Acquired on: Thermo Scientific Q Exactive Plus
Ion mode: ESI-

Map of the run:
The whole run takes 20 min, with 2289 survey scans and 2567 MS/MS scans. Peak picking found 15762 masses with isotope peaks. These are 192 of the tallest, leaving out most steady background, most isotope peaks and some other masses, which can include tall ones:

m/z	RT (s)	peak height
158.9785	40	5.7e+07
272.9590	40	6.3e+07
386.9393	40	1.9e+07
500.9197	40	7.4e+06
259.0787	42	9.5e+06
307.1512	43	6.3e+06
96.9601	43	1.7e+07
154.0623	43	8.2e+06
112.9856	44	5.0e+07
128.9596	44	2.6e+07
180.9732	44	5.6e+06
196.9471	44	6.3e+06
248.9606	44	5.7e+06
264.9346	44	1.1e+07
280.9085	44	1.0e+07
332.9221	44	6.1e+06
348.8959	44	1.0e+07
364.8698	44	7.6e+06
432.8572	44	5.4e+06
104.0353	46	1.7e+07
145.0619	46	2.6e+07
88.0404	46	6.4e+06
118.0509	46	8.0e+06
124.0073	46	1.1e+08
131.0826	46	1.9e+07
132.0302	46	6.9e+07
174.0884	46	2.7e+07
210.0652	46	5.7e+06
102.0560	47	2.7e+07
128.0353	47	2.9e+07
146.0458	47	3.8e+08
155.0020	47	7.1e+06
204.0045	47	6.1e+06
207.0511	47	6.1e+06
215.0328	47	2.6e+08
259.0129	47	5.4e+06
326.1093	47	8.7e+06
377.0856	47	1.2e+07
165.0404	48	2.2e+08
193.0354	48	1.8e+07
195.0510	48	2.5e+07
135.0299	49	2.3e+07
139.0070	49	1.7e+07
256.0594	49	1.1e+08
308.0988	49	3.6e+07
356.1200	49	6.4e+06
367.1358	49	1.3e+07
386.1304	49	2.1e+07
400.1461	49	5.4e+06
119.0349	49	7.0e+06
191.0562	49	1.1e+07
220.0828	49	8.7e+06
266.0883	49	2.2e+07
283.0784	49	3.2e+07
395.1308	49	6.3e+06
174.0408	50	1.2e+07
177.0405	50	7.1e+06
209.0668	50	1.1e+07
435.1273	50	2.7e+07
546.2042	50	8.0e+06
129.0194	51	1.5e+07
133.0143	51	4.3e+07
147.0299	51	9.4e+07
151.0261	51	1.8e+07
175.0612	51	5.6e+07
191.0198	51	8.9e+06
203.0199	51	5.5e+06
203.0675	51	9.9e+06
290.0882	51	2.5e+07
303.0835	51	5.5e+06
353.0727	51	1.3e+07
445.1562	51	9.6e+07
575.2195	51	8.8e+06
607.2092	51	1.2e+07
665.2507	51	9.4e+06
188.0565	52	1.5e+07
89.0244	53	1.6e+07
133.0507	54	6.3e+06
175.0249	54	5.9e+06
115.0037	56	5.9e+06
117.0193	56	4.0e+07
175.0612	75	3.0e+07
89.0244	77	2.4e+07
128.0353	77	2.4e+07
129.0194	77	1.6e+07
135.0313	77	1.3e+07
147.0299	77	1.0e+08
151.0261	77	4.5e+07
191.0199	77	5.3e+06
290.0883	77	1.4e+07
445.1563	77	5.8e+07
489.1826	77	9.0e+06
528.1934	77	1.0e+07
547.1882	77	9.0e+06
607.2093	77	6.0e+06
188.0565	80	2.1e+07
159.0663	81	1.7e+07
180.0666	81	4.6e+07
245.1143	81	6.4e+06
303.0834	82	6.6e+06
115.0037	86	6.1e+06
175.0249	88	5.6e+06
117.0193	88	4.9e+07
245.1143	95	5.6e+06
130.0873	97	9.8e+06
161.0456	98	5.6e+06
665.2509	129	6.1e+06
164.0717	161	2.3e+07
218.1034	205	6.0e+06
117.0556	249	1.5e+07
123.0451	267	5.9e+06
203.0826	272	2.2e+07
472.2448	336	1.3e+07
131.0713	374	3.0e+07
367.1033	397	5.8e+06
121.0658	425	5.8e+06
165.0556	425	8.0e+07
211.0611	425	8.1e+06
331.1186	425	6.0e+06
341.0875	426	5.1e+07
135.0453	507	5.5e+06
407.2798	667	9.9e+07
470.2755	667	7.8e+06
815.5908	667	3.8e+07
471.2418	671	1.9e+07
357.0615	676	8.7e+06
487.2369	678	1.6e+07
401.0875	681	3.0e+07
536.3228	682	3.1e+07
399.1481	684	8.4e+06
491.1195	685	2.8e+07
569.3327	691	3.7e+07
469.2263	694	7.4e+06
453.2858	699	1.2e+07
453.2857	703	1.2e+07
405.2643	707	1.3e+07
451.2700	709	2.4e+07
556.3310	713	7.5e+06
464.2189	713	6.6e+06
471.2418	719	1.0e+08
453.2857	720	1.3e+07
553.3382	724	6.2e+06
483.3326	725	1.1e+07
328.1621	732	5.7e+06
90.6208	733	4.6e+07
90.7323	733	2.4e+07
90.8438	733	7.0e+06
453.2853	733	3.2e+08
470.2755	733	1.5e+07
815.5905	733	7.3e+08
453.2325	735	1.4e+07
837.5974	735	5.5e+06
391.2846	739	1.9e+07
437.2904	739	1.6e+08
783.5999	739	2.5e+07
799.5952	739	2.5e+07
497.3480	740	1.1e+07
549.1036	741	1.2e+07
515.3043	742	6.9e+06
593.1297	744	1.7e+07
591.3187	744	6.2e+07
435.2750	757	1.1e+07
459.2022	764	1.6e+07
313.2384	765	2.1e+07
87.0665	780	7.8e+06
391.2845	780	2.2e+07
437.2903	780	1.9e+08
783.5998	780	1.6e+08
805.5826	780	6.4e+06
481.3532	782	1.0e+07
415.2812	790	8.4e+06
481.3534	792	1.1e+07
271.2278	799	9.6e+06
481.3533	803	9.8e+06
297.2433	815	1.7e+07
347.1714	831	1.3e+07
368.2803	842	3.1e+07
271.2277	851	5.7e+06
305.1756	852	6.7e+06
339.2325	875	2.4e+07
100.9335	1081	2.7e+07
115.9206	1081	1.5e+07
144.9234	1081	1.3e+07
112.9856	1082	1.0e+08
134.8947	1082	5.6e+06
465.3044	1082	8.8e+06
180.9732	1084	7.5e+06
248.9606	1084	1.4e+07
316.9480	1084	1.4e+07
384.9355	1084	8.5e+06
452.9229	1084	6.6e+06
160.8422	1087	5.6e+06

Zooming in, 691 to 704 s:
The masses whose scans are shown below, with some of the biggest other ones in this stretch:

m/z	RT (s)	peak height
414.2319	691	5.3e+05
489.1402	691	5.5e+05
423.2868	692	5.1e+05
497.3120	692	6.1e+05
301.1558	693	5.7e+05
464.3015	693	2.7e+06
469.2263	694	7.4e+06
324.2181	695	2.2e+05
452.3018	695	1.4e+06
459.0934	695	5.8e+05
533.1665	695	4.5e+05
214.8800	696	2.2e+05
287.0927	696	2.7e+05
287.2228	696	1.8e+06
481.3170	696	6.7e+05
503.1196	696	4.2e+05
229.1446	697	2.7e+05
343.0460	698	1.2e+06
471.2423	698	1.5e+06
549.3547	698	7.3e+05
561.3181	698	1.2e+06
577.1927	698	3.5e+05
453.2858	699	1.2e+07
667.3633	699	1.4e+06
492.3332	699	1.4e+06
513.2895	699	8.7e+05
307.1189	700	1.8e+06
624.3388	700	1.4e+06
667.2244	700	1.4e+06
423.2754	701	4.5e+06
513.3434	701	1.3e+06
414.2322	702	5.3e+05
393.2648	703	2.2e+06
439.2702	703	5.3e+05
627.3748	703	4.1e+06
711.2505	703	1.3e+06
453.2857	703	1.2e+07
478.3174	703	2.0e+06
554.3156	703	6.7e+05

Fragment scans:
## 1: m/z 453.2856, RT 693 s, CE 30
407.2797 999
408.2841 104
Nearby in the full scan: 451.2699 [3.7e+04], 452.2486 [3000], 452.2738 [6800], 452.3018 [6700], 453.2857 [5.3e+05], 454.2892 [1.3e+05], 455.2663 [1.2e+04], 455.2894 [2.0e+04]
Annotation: Best ion formula, uncertain: C25H41O7-.
Annotated peaks:
  407.2797 C24H39O5- (CH2O2 lost)

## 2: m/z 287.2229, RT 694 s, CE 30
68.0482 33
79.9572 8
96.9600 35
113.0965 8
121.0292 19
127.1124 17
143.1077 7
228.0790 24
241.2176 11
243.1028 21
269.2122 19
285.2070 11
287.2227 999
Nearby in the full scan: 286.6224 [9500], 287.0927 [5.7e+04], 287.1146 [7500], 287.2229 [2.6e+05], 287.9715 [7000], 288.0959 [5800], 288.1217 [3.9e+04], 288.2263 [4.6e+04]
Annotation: Best ion formula, uncertain: C16H31O4-.

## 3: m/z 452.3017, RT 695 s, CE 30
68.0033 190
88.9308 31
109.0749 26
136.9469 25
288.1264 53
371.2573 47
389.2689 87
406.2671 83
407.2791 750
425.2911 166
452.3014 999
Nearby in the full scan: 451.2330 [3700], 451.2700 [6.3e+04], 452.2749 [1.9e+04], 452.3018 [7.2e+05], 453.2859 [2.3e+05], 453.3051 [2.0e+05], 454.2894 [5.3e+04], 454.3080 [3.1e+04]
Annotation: Precursor loses HCN to 425.2911, CH3NO to 407.2791. Formula candidates: C25H42NO6-, score 0.86. If right, neutral C25H43NO6, [M-H]-. If C25H42NO6-: assigned product ions: 425.2911 C24H41O6-, 407.2791 C24H39O5-, 389.2689 C24H37O4-.

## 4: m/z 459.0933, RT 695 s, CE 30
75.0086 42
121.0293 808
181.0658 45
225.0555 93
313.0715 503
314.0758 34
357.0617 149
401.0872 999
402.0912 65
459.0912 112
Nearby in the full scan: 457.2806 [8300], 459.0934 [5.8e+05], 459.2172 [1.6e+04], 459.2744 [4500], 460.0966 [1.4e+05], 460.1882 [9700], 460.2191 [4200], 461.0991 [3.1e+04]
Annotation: C22H19O11-; most likely C22H20O11 as [M-H]-. No structure assigned.
Annotated peaks:
  75.0086 C2H3O3-
  121.0293 C7H5O2-
  181.0658 C13H9O-
  225.0555 C14H9O3-
  313.0715 C17H13O6-
  357.0617 C18H13O8-
  401.0872 C20H17O9- (C2H2O2 lost)
  459.0912 C22H19O11- precursor

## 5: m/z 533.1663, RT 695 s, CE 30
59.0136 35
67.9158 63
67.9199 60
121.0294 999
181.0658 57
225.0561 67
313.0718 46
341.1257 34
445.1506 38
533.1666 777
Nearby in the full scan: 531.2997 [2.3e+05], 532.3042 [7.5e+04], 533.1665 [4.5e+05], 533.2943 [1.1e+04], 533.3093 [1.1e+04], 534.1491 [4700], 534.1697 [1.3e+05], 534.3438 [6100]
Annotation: The ion is C26H29O12-.
Annotated peaks:
  121.0294 C7H5O2-
  181.0658 C13H9O-
  225.0561 C14H9O3-
  313.0718 C17H13O6-
  533.1666 C26H29O12- precursor

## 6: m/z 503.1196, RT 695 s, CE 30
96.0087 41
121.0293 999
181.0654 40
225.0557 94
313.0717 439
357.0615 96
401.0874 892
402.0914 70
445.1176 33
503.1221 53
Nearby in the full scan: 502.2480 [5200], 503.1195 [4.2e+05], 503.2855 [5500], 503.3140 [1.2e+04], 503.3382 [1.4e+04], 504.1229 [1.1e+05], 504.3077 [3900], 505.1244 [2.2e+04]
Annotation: The ion is C24H23O12-.
Annotated peaks:
  121.0293 C7H5O2-
  181.0654 C13H9O-
  225.0557 C14H9O3-
  313.0717 C17H13O6-
  357.0615 C18H13O8-
  401.0874 C20H17O9-
  503.1221 C24H23O12- precursor

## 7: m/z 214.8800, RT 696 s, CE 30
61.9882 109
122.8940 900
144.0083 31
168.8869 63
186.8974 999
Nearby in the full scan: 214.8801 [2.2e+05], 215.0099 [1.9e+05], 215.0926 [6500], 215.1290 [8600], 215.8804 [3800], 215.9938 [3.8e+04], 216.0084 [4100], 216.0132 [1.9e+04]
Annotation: Reads as inorganic or metal-containing ion.

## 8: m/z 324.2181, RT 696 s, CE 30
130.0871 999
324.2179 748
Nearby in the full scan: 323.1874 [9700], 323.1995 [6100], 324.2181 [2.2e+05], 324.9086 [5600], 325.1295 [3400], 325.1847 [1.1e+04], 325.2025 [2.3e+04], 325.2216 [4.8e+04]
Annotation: Best ion formula, uncertain: C18H30NO4-. A better scan would help confirm this.
Structure candidates for C18H31NO4 [M-H]-, most likely first:
  6% N-<9,10-dihydrojasmonoyl>-(S)-isoleucine, CCCCCC1C(=O)CCC1CC(=O)NC(C(=O)O)C(C)CC
  4% N-[[3-Hydroxy-2-(2-pentenyl)cyclopentyl]acetyl]isoleucine, CCC=CCC1C(O)CCC1CC(=O)NC(C(=O)O)C(C)CC
  90% none of these
Annotated peaks:
  130.0871 C6H12NO2-
  324.2179 C18H30NO4- precursor

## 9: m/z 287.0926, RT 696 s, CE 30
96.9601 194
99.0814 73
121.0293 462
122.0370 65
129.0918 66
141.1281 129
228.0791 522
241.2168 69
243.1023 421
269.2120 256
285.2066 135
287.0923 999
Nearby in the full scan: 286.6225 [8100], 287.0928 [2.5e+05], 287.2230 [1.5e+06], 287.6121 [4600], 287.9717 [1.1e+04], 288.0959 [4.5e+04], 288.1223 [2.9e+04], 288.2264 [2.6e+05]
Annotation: The ion is C16H15O5-.
Annotated peaks:
  121.0293 C7H5O2-
  122.0370 C7H6O2-•
  228.0791 C14H12O3-•
  243.1023 C15H15O3- (CO2 lost)
  287.0923 C16H15O5- precursor

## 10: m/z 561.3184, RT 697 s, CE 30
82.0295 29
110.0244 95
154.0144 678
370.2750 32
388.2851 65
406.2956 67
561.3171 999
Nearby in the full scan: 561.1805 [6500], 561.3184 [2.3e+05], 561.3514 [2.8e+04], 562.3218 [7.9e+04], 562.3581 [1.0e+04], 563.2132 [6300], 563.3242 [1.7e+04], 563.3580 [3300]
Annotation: C30H45N2O8-; most likely C30H46N2O8 as [M-H]-. No structure assigned.
Annotated peaks:
  82.0295 C4H4NO-
  110.0244 C5H4NO2-
  154.0144 C6H4NO4-
  370.2750 C24H36NO2-
  388.2851 C24H38NO3-
  406.2956 C24H40NO4-
  561.3171 C30H45N2O8- precursor

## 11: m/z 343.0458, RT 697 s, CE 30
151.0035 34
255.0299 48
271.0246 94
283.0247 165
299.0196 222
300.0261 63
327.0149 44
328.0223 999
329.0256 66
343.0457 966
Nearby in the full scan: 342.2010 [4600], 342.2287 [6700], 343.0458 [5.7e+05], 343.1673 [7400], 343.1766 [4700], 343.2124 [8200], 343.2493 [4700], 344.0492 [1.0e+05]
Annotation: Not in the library, but it fragments like 3-O-methylquercetin (COc1c(-c2ccc(O)c(O)c2)oc2cc(O)cc(O)c2c1=O) offset by +27.9949 = +CO. Ion C17H11O8-, neutral C17H12O8. The link is tentative.

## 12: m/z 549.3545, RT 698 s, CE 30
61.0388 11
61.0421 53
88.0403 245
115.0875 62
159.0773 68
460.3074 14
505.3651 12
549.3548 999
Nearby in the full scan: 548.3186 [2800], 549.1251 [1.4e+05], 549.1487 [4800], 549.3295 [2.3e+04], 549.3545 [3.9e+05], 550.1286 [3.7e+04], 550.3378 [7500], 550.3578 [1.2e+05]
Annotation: Best ion formula, uncertain: C30H49N2O7-.
Annotated peaks:
  88.0403 C3H6NO2-
  115.0875 C5H11N2O-
  159.0773 C6H11N2O3-
  460.3074 C27H42NO5- (C3H7NO2 lost)
  505.3651 C29H49N2O5- (CO2 lost)
  549.3548 C30H49N2O7- precursor

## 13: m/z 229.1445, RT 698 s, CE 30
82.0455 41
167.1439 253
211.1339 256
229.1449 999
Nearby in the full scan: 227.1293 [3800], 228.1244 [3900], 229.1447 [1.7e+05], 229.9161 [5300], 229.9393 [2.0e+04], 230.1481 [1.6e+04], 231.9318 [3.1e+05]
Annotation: C12H21O4-; most likely C12H22O4 as [M-H]-. No structure assigned.
Annotated peaks:
  167.1439 C11H19O- (CH2O3 lost)
  211.1339 C12H19O3- (H2O lost)
  229.1449 C12H21O4- precursor

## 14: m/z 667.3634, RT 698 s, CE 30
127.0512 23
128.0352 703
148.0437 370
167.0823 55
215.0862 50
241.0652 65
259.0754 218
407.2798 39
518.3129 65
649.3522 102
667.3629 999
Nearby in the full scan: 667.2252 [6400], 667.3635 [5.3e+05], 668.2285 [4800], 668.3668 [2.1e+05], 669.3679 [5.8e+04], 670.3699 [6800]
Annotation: Precursor loses H2O to 649.3522. Formula candidates: C34H55N2O9S-, score 0.80. If right, neutral C34H56N2O9S, [M-H]-. If C34H55N2O9S-: peaks explained: 649.3522 C34H53N2O8S-, 518.3129 C29H44NO7-, 407.2798 C24H39O5-, 167.0823 C8H11N2O2-, 148.0437 C5H10NO2S-, 128.0352 C5H6NO3-.

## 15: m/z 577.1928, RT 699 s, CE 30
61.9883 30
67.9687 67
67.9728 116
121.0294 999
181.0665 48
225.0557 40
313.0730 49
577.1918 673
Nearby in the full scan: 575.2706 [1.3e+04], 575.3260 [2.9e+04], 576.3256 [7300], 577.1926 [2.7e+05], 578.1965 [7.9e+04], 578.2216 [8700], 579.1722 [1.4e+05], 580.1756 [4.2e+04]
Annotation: Best ion formula, uncertain: C28H33O13-.
Annotated peaks:
  121.0294 C7H5O2-
  181.0665 C13H9O-
  577.1918 C28H33O13- precursor

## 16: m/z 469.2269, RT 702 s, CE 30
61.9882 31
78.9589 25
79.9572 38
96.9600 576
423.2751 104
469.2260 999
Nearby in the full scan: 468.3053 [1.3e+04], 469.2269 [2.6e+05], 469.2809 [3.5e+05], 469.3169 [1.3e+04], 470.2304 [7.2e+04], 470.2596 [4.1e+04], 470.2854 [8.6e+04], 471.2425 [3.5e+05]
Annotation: C24H37O7S-; most likely C24H38O7S as [M-H]-. No structure assigned. Class: Steroids and steroid derivatives. The spectrum may be mixed.
Annotated peaks:
  96.9600 HO4S-
  469.2260 C24H37O7S- precursor

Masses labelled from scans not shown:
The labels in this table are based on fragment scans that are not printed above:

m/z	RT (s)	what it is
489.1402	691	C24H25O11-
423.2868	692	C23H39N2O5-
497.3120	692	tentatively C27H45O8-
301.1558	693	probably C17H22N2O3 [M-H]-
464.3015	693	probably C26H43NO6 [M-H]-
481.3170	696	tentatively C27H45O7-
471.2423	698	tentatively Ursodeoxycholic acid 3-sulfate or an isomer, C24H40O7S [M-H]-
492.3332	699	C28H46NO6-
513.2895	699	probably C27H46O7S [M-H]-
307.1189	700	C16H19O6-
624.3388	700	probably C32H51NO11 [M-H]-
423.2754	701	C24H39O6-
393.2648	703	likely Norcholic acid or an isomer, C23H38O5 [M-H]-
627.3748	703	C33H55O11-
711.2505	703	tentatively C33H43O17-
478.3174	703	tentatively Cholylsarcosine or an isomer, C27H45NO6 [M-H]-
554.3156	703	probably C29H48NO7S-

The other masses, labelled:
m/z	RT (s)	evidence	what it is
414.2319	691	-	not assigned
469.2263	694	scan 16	probably C24H38O7S [M-H]- (the spectrum may be mixed)
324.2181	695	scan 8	tentatively C18H30NO4-
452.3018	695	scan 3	not assigned
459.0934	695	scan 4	probably C22H20O11 [M-H]-
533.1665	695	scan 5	C26H29O12-
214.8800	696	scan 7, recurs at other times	probably an inorganic or metal-containing ion (perhaps background, or a peak's tail)
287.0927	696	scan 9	C16H15O5-
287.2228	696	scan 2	tentatively C16H31O4-
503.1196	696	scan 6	C24H23O12-
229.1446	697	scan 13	probably C12H22O4 [M-H]-
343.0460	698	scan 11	C17H11O8-
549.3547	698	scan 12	tentatively C30H49N2O7-
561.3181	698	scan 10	probably C30H46N2O8 [M-H]-
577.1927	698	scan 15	tentatively C28H33O13-
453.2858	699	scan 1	tentatively C25H41O7-
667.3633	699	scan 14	not assigned
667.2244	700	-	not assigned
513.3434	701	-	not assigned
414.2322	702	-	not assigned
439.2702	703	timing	probably [M+HCOO]- of the molecule that gives 393.2648 (likely Norcholic acid or an isomer)
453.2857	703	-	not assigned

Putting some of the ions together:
- At 703 s, 2 masses probably come from one molecule, likely Norcholic acid or an isomer (C23H38O5): 393.2648 [M-H]- and 439.2702 [M+HCOO]-.